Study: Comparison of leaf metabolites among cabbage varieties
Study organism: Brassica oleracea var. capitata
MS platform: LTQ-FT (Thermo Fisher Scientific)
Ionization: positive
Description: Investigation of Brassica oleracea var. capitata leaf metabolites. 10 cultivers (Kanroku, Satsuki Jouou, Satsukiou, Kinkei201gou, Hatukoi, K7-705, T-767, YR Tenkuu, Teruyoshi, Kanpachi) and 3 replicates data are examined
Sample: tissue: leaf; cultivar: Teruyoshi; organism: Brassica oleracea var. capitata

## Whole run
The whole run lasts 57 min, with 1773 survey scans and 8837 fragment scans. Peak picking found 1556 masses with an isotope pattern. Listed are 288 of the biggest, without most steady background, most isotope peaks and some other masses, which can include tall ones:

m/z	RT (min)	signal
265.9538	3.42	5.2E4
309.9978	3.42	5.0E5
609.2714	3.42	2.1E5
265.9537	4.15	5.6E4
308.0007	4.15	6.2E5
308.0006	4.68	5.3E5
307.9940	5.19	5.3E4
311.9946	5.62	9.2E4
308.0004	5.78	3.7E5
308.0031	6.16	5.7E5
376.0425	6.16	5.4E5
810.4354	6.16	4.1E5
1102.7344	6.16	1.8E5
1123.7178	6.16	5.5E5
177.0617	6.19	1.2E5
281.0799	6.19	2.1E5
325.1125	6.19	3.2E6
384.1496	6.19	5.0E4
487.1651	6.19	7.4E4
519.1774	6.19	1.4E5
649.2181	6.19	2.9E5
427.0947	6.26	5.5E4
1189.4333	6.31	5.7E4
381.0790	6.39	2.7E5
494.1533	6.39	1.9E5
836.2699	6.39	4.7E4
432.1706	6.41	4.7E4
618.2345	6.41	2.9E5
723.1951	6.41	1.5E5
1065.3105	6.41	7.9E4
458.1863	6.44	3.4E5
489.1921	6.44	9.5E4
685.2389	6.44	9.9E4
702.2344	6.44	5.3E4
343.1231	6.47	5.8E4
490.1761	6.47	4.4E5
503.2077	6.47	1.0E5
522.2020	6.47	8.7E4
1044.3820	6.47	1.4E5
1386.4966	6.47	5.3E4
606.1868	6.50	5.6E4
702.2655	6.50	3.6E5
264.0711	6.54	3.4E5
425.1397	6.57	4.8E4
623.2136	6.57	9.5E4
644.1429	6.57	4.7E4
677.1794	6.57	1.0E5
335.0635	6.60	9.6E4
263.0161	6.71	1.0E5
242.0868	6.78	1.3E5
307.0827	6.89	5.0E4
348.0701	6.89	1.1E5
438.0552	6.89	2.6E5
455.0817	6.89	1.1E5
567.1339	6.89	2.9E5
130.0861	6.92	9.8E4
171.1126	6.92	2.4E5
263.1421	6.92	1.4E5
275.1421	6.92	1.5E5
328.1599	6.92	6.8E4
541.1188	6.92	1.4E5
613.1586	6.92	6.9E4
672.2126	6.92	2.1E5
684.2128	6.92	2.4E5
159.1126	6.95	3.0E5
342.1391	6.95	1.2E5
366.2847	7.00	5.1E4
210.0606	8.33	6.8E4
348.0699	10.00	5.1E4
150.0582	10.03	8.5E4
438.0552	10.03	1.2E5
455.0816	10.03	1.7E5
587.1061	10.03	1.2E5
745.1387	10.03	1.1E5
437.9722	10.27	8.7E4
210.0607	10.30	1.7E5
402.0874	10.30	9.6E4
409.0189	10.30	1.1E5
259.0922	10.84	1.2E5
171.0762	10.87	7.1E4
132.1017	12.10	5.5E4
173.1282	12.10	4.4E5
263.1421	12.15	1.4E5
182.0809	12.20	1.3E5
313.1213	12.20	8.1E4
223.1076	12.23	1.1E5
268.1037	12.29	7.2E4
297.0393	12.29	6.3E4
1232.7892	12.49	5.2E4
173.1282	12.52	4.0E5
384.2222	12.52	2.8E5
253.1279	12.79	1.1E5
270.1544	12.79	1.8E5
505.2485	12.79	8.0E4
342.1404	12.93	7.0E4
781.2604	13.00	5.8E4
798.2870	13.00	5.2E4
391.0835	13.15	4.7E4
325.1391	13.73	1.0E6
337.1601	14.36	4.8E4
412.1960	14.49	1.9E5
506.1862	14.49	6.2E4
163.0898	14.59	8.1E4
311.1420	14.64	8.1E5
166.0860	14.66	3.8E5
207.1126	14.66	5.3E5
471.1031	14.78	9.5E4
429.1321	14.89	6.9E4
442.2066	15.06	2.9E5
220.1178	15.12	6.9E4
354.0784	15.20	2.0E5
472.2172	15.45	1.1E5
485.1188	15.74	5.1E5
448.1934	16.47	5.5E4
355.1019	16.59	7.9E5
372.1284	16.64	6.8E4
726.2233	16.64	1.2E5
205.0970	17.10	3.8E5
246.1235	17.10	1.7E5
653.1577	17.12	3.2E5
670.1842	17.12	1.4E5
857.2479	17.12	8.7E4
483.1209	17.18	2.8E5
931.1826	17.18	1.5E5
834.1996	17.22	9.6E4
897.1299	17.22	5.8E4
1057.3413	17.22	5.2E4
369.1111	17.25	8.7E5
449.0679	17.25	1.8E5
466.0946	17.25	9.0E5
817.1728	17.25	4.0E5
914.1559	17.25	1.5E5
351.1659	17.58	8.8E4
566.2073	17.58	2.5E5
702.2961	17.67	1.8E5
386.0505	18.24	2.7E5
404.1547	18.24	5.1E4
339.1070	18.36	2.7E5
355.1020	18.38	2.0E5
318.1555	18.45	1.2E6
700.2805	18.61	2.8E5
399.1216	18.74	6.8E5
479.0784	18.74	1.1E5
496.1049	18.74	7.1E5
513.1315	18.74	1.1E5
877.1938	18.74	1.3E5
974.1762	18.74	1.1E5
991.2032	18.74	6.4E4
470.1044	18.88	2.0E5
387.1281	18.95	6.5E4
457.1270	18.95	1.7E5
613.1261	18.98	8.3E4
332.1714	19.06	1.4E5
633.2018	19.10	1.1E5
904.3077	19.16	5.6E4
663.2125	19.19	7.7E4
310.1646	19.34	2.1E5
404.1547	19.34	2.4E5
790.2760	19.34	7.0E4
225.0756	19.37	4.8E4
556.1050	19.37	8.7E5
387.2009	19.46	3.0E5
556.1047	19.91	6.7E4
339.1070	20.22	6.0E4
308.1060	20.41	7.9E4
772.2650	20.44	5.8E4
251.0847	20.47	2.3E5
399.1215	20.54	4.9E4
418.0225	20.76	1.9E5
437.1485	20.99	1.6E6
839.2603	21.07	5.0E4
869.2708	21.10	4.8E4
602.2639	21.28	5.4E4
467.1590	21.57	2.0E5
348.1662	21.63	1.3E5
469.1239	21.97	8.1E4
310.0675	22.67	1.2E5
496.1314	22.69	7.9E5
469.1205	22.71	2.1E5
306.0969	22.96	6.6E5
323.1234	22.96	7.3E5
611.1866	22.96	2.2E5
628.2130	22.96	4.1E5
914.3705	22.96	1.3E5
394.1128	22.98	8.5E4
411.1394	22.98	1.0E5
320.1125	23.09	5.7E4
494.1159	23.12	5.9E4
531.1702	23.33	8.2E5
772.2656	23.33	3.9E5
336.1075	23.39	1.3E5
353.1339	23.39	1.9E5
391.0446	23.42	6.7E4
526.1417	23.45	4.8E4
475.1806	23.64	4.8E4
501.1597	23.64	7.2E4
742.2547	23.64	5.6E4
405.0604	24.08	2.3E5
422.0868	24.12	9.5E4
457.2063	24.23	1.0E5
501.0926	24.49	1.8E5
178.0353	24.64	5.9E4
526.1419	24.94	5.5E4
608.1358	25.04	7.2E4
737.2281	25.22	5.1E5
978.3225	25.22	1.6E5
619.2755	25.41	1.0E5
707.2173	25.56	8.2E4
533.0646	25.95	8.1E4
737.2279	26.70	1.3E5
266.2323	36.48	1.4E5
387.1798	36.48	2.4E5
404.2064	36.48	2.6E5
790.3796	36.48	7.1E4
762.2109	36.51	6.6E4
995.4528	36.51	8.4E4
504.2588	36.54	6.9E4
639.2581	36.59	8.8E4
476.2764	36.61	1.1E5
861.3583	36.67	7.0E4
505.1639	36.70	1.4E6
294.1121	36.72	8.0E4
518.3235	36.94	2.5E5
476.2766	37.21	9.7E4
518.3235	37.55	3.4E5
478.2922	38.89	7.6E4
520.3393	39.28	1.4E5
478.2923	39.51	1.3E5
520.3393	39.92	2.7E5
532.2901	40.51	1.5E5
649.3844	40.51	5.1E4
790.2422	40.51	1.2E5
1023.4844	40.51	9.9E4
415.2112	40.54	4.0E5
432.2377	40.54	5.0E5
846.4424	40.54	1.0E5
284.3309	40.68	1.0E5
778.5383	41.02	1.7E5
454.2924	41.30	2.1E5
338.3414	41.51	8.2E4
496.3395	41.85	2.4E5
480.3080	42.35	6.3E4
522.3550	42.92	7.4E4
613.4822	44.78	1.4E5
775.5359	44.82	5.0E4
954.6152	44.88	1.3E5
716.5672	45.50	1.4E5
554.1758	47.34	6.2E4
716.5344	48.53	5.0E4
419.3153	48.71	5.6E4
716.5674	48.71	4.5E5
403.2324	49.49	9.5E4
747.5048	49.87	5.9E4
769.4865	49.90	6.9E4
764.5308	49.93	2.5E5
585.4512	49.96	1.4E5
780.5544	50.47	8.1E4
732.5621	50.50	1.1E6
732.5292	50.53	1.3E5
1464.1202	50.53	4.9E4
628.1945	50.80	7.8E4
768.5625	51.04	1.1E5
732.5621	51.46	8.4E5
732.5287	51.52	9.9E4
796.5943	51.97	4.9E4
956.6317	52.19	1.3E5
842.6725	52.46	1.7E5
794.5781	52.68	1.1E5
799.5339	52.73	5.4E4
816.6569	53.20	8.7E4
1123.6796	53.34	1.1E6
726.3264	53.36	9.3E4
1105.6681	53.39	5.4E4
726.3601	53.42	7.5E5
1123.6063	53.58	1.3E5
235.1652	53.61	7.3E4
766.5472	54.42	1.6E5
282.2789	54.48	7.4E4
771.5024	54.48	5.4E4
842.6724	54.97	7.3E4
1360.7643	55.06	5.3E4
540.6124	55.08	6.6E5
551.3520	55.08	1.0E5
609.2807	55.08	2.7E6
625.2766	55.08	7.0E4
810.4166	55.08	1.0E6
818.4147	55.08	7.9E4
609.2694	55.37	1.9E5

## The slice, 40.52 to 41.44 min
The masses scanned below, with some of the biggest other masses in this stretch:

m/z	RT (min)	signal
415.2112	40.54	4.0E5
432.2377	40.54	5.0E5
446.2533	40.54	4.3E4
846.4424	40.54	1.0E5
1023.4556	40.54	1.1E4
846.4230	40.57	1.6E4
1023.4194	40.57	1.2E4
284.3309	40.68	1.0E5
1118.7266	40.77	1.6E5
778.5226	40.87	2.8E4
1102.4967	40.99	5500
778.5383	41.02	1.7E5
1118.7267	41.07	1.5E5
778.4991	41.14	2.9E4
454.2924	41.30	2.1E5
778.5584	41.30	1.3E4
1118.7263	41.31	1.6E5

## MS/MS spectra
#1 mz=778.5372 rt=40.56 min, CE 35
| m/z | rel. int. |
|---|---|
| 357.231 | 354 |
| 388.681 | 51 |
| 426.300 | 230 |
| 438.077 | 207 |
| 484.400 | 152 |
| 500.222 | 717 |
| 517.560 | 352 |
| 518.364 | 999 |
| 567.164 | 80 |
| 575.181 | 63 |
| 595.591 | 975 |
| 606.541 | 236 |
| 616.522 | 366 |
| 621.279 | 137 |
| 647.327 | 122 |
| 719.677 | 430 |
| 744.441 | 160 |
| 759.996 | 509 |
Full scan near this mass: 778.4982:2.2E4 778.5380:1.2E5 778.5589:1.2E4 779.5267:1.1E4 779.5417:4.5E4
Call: Tentatively the lipid PC 36:6 (C44H76NO8P, [M+H]+).

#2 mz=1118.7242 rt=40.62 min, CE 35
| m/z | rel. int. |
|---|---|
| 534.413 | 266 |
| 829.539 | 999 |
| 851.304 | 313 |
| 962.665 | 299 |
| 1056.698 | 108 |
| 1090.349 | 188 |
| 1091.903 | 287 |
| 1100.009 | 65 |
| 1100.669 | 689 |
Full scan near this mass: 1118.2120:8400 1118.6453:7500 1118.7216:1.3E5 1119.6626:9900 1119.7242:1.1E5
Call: Tentative composition C60H96N9O11+. This ion alone may not settle the call. Some main peaks are unassigned, so the spectrum may be mixed.

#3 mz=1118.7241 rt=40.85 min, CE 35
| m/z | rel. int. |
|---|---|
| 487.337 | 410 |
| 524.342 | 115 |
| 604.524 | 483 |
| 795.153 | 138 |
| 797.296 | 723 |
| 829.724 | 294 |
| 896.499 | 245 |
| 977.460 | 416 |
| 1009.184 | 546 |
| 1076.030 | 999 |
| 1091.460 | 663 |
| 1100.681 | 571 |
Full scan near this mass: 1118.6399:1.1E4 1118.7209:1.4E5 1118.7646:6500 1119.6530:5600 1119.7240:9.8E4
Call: Tentative composition C60H96N9O11+. This ion alone may not settle the call. Some main peaks are unassigned, so the spectrum may be mixed.

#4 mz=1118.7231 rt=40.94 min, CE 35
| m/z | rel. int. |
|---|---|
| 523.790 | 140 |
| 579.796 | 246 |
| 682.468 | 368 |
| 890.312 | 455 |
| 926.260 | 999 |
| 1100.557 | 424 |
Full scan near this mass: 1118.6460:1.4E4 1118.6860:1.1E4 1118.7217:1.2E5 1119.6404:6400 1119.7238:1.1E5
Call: Tentative composition C60H96N9O11+. This ion alone may not settle the call. Some main peaks are unassigned, so the spectrum may be mixed.

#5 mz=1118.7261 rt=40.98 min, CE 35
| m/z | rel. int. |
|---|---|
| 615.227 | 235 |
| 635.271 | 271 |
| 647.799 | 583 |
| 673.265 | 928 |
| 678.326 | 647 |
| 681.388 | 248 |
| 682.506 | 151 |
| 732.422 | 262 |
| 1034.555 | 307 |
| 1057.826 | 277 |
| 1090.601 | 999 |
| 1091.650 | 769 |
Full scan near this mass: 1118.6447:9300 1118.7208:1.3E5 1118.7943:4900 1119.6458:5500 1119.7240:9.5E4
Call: Tentative composition C60H96N9O11+. This ion alone may not settle the call. Some main peaks are unassigned, so the spectrum may be mixed.

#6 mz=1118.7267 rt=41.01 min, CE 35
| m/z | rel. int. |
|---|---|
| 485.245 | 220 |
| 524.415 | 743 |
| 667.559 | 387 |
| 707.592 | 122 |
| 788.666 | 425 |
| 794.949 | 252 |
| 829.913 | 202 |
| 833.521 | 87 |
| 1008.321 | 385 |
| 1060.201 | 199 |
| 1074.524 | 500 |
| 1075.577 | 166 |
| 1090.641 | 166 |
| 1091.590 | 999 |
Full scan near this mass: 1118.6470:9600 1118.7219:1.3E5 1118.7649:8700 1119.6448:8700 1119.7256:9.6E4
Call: Tentative composition C60H96N9O11+. This ion alone may not settle the call. Some main peaks are unassigned, so the spectrum may be mixed.

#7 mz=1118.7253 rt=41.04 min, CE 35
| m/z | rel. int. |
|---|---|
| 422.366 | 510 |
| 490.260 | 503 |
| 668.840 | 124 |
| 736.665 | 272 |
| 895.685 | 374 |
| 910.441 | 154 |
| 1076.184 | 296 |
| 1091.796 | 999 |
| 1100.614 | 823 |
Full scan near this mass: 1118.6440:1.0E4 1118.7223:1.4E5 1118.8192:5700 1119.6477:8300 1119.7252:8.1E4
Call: Tentative composition C60H96N9O11+. This ion alone may not settle the call. Some main peaks are unassigned, so the spectrum may be mixed.

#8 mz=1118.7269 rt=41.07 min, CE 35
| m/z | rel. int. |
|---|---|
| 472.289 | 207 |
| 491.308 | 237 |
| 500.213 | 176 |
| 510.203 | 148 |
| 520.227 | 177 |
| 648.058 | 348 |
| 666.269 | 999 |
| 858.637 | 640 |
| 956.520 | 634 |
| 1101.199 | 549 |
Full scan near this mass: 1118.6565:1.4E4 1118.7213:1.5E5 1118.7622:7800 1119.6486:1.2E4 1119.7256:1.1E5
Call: Tentative composition C60H96N9O11+. This ion alone may not settle the call.

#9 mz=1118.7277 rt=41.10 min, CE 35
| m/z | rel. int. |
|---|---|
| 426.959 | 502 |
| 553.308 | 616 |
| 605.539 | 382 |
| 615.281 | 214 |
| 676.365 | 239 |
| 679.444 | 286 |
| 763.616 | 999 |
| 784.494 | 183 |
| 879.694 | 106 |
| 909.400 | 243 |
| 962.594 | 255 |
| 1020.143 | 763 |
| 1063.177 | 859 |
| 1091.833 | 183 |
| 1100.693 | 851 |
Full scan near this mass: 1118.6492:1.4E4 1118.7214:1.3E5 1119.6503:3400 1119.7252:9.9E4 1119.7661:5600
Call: Tentative composition C60H96N9O11+. This ion alone may not settle the call. Some main peaks are unassigned, so the spectrum may be mixed.

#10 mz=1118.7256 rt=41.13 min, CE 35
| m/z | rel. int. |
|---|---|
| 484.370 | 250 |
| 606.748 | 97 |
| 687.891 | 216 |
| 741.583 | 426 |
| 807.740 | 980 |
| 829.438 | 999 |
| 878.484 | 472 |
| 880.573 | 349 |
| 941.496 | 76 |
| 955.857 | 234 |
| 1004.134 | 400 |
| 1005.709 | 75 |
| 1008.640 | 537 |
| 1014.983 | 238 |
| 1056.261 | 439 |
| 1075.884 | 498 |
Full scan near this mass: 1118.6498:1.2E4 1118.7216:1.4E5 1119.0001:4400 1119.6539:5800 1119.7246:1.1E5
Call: Tentatively Aureobasidin A, CCC(C)C1NC(=O)C2CCCN2C(=O)C(Cc2ccccc2)N(C)C(=O)C(Cc2ccccc2)NC(=O)C(C(C)C)N(C)C(=O)C(C(C)CC)OC(=O)C(C(C)(C)O)N(C)C(=O)C(CC(C)C)NC(=O)C(C(C)C)N(C)C1=O or a related isomer (C60H92N8O11, [M+NH4]+). This ion alone may not settle the call.

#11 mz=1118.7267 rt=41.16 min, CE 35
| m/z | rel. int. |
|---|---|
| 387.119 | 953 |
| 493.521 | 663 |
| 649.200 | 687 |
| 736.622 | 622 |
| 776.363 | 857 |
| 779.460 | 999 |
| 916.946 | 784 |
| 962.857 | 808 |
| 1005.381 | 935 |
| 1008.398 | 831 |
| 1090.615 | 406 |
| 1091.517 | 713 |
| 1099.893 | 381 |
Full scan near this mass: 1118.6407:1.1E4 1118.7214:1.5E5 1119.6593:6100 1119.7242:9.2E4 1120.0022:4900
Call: Tentative composition C60H96N9O11+. This ion alone may not settle the call. Some main peaks are unassigned, so the spectrum may be mixed.

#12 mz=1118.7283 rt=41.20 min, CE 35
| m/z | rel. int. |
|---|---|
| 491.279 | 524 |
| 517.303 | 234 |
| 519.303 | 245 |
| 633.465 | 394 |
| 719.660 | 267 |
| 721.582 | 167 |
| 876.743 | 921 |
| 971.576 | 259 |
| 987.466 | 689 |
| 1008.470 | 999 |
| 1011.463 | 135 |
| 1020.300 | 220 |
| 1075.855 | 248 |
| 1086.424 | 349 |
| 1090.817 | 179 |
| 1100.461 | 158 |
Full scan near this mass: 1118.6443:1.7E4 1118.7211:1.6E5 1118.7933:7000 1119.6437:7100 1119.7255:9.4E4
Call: Tentative composition C60H96N9O11+. This ion alone may not settle the call.

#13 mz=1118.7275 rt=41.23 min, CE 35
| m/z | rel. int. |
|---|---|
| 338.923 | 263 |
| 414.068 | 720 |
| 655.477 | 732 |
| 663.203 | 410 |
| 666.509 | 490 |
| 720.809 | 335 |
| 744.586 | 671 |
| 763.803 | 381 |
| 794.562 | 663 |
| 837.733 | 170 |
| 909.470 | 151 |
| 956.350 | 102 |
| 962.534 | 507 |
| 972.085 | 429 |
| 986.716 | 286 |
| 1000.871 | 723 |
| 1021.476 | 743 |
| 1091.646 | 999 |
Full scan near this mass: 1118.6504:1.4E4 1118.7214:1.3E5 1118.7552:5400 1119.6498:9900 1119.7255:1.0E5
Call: Tentative composition C60H96N9O11+. This ion alone may not settle the call. Some main peaks are unassigned, so the spectrum may be mixed.

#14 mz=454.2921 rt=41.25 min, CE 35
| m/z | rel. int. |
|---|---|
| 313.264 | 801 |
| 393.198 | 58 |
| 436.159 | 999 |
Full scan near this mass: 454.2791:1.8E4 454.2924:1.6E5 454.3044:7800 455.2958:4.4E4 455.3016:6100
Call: Tentative composition C21H45NO7P+. Some main peaks are unassigned, so the spectrum may be mixed.

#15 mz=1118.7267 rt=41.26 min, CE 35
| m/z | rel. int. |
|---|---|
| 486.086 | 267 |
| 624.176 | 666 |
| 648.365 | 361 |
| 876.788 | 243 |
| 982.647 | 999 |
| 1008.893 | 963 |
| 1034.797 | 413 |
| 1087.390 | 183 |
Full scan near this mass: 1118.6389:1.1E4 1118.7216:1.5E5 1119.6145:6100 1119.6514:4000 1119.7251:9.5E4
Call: Tentative composition C60H96N9O11+. This ion alone may not settle the call.

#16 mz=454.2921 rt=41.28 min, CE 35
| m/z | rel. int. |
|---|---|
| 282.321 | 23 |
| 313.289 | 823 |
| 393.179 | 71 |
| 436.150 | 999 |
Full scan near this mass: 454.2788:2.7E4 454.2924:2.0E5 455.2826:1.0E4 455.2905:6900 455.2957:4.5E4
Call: Tentative composition C21H45NO7P+. A better scan would help confirm this. Some main peaks are unassigned, so the spectrum may be mixed.

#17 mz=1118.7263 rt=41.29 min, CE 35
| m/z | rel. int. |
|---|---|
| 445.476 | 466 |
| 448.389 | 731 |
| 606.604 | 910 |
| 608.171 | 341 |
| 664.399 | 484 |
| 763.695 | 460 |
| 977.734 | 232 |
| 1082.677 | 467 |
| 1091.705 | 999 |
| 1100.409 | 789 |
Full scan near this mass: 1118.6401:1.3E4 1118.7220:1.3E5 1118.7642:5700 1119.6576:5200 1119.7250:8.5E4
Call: Tentative composition C60H96N9O11+. This ion alone may not settle the call.
Peak formulas, by exact mass: m/z 445.476 C32H61+; m/z 977.734 C59H93N8O4+; m/z 1091.705 C59H95N8O11+

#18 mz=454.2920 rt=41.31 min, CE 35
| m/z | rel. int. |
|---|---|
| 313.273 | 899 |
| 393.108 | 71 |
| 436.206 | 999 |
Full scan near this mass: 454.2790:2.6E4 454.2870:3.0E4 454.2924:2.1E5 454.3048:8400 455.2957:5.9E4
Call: Tentative composition C21H45NO7P+. Some main peaks are unassigned, so the spectrum may be mixed.

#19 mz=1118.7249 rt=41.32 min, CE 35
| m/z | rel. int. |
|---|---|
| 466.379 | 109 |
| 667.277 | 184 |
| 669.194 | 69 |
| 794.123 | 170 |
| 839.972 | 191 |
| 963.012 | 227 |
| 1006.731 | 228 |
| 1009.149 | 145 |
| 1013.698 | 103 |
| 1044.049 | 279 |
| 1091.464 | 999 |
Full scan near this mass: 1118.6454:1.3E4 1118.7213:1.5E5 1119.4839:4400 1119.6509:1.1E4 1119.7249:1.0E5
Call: Tentative composition C60H96N9O11+. This ion alone may not settle the call. Some main peaks are unassigned, so the spectrum may be mixed.

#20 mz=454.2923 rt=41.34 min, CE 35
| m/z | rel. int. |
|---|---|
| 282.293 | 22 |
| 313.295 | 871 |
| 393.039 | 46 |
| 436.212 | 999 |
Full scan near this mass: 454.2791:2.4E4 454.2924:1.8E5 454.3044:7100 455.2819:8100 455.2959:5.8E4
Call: Tentative composition C21H45NO7P+. A better scan would help confirm this. Some main peaks are unassigned, so the spectrum may be mixed.

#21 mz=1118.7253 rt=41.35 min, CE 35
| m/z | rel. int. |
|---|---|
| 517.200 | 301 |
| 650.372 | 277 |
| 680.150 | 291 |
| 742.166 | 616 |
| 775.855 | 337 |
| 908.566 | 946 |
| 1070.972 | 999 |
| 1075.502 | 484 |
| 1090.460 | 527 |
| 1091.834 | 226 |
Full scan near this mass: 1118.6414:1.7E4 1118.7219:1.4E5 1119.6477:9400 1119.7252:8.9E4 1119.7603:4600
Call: Tentative composition C60H96N9O11+. This ion alone may not settle the call. Some main peaks are unassigned, so the spectrum may be mixed.

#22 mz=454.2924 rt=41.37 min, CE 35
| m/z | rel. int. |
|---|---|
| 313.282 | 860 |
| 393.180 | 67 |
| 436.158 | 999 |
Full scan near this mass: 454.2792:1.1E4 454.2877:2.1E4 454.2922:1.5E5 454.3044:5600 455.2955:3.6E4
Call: Tentative composition C21H45NO7P+. A better scan would help confirm this. Some main peaks are unassigned, so the spectrum may be mixed.

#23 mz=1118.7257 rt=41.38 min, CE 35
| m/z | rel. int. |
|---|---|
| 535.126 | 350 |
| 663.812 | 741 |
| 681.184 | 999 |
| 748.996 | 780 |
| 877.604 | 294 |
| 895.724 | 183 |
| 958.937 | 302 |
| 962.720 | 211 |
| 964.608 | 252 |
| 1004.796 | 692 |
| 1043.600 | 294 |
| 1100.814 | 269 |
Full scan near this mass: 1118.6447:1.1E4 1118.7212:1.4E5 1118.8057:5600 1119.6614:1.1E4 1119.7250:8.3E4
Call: Tentative composition C60H96N9O11+. This ion alone may not settle the call. Some main peaks are unassigned, so the spectrum may be mixed.

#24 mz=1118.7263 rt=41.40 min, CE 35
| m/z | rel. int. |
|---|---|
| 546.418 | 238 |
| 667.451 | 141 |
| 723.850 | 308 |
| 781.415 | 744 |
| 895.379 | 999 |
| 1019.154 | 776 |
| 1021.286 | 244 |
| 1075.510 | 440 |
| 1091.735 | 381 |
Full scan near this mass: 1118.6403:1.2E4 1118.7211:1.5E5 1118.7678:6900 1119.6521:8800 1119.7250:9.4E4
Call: Tentative composition C60H96N9O11+. This ion alone may not settle the call. Some main peaks are unassigned, so the spectrum may be mixed.

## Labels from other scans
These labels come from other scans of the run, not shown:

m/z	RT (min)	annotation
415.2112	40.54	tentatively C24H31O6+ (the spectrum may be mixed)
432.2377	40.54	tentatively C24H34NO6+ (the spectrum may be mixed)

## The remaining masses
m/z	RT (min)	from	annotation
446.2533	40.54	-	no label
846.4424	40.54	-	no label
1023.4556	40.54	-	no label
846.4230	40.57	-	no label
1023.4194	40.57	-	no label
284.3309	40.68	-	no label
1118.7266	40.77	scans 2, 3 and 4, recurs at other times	tentatively C60H96N9O11+ (the spectrum may be mixed) (perhaps background, or a peak's tail)
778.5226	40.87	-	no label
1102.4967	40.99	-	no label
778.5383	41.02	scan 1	tentatively PC 36:6, C44H76NO8P [M+H]+
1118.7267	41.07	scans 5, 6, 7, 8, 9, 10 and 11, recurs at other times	tentatively Aureobasidin A or an isomer, C60H92N8O11 [M+NH4]+ (perhaps background, or a peak's tail)
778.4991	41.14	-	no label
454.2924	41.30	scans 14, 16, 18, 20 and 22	tentatively C21H45NO7P+ (the spectrum may be mixed)
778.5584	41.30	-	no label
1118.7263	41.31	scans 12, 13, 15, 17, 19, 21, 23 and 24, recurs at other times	tentatively C60H96N9O11+ (perhaps background, or a peak's tail)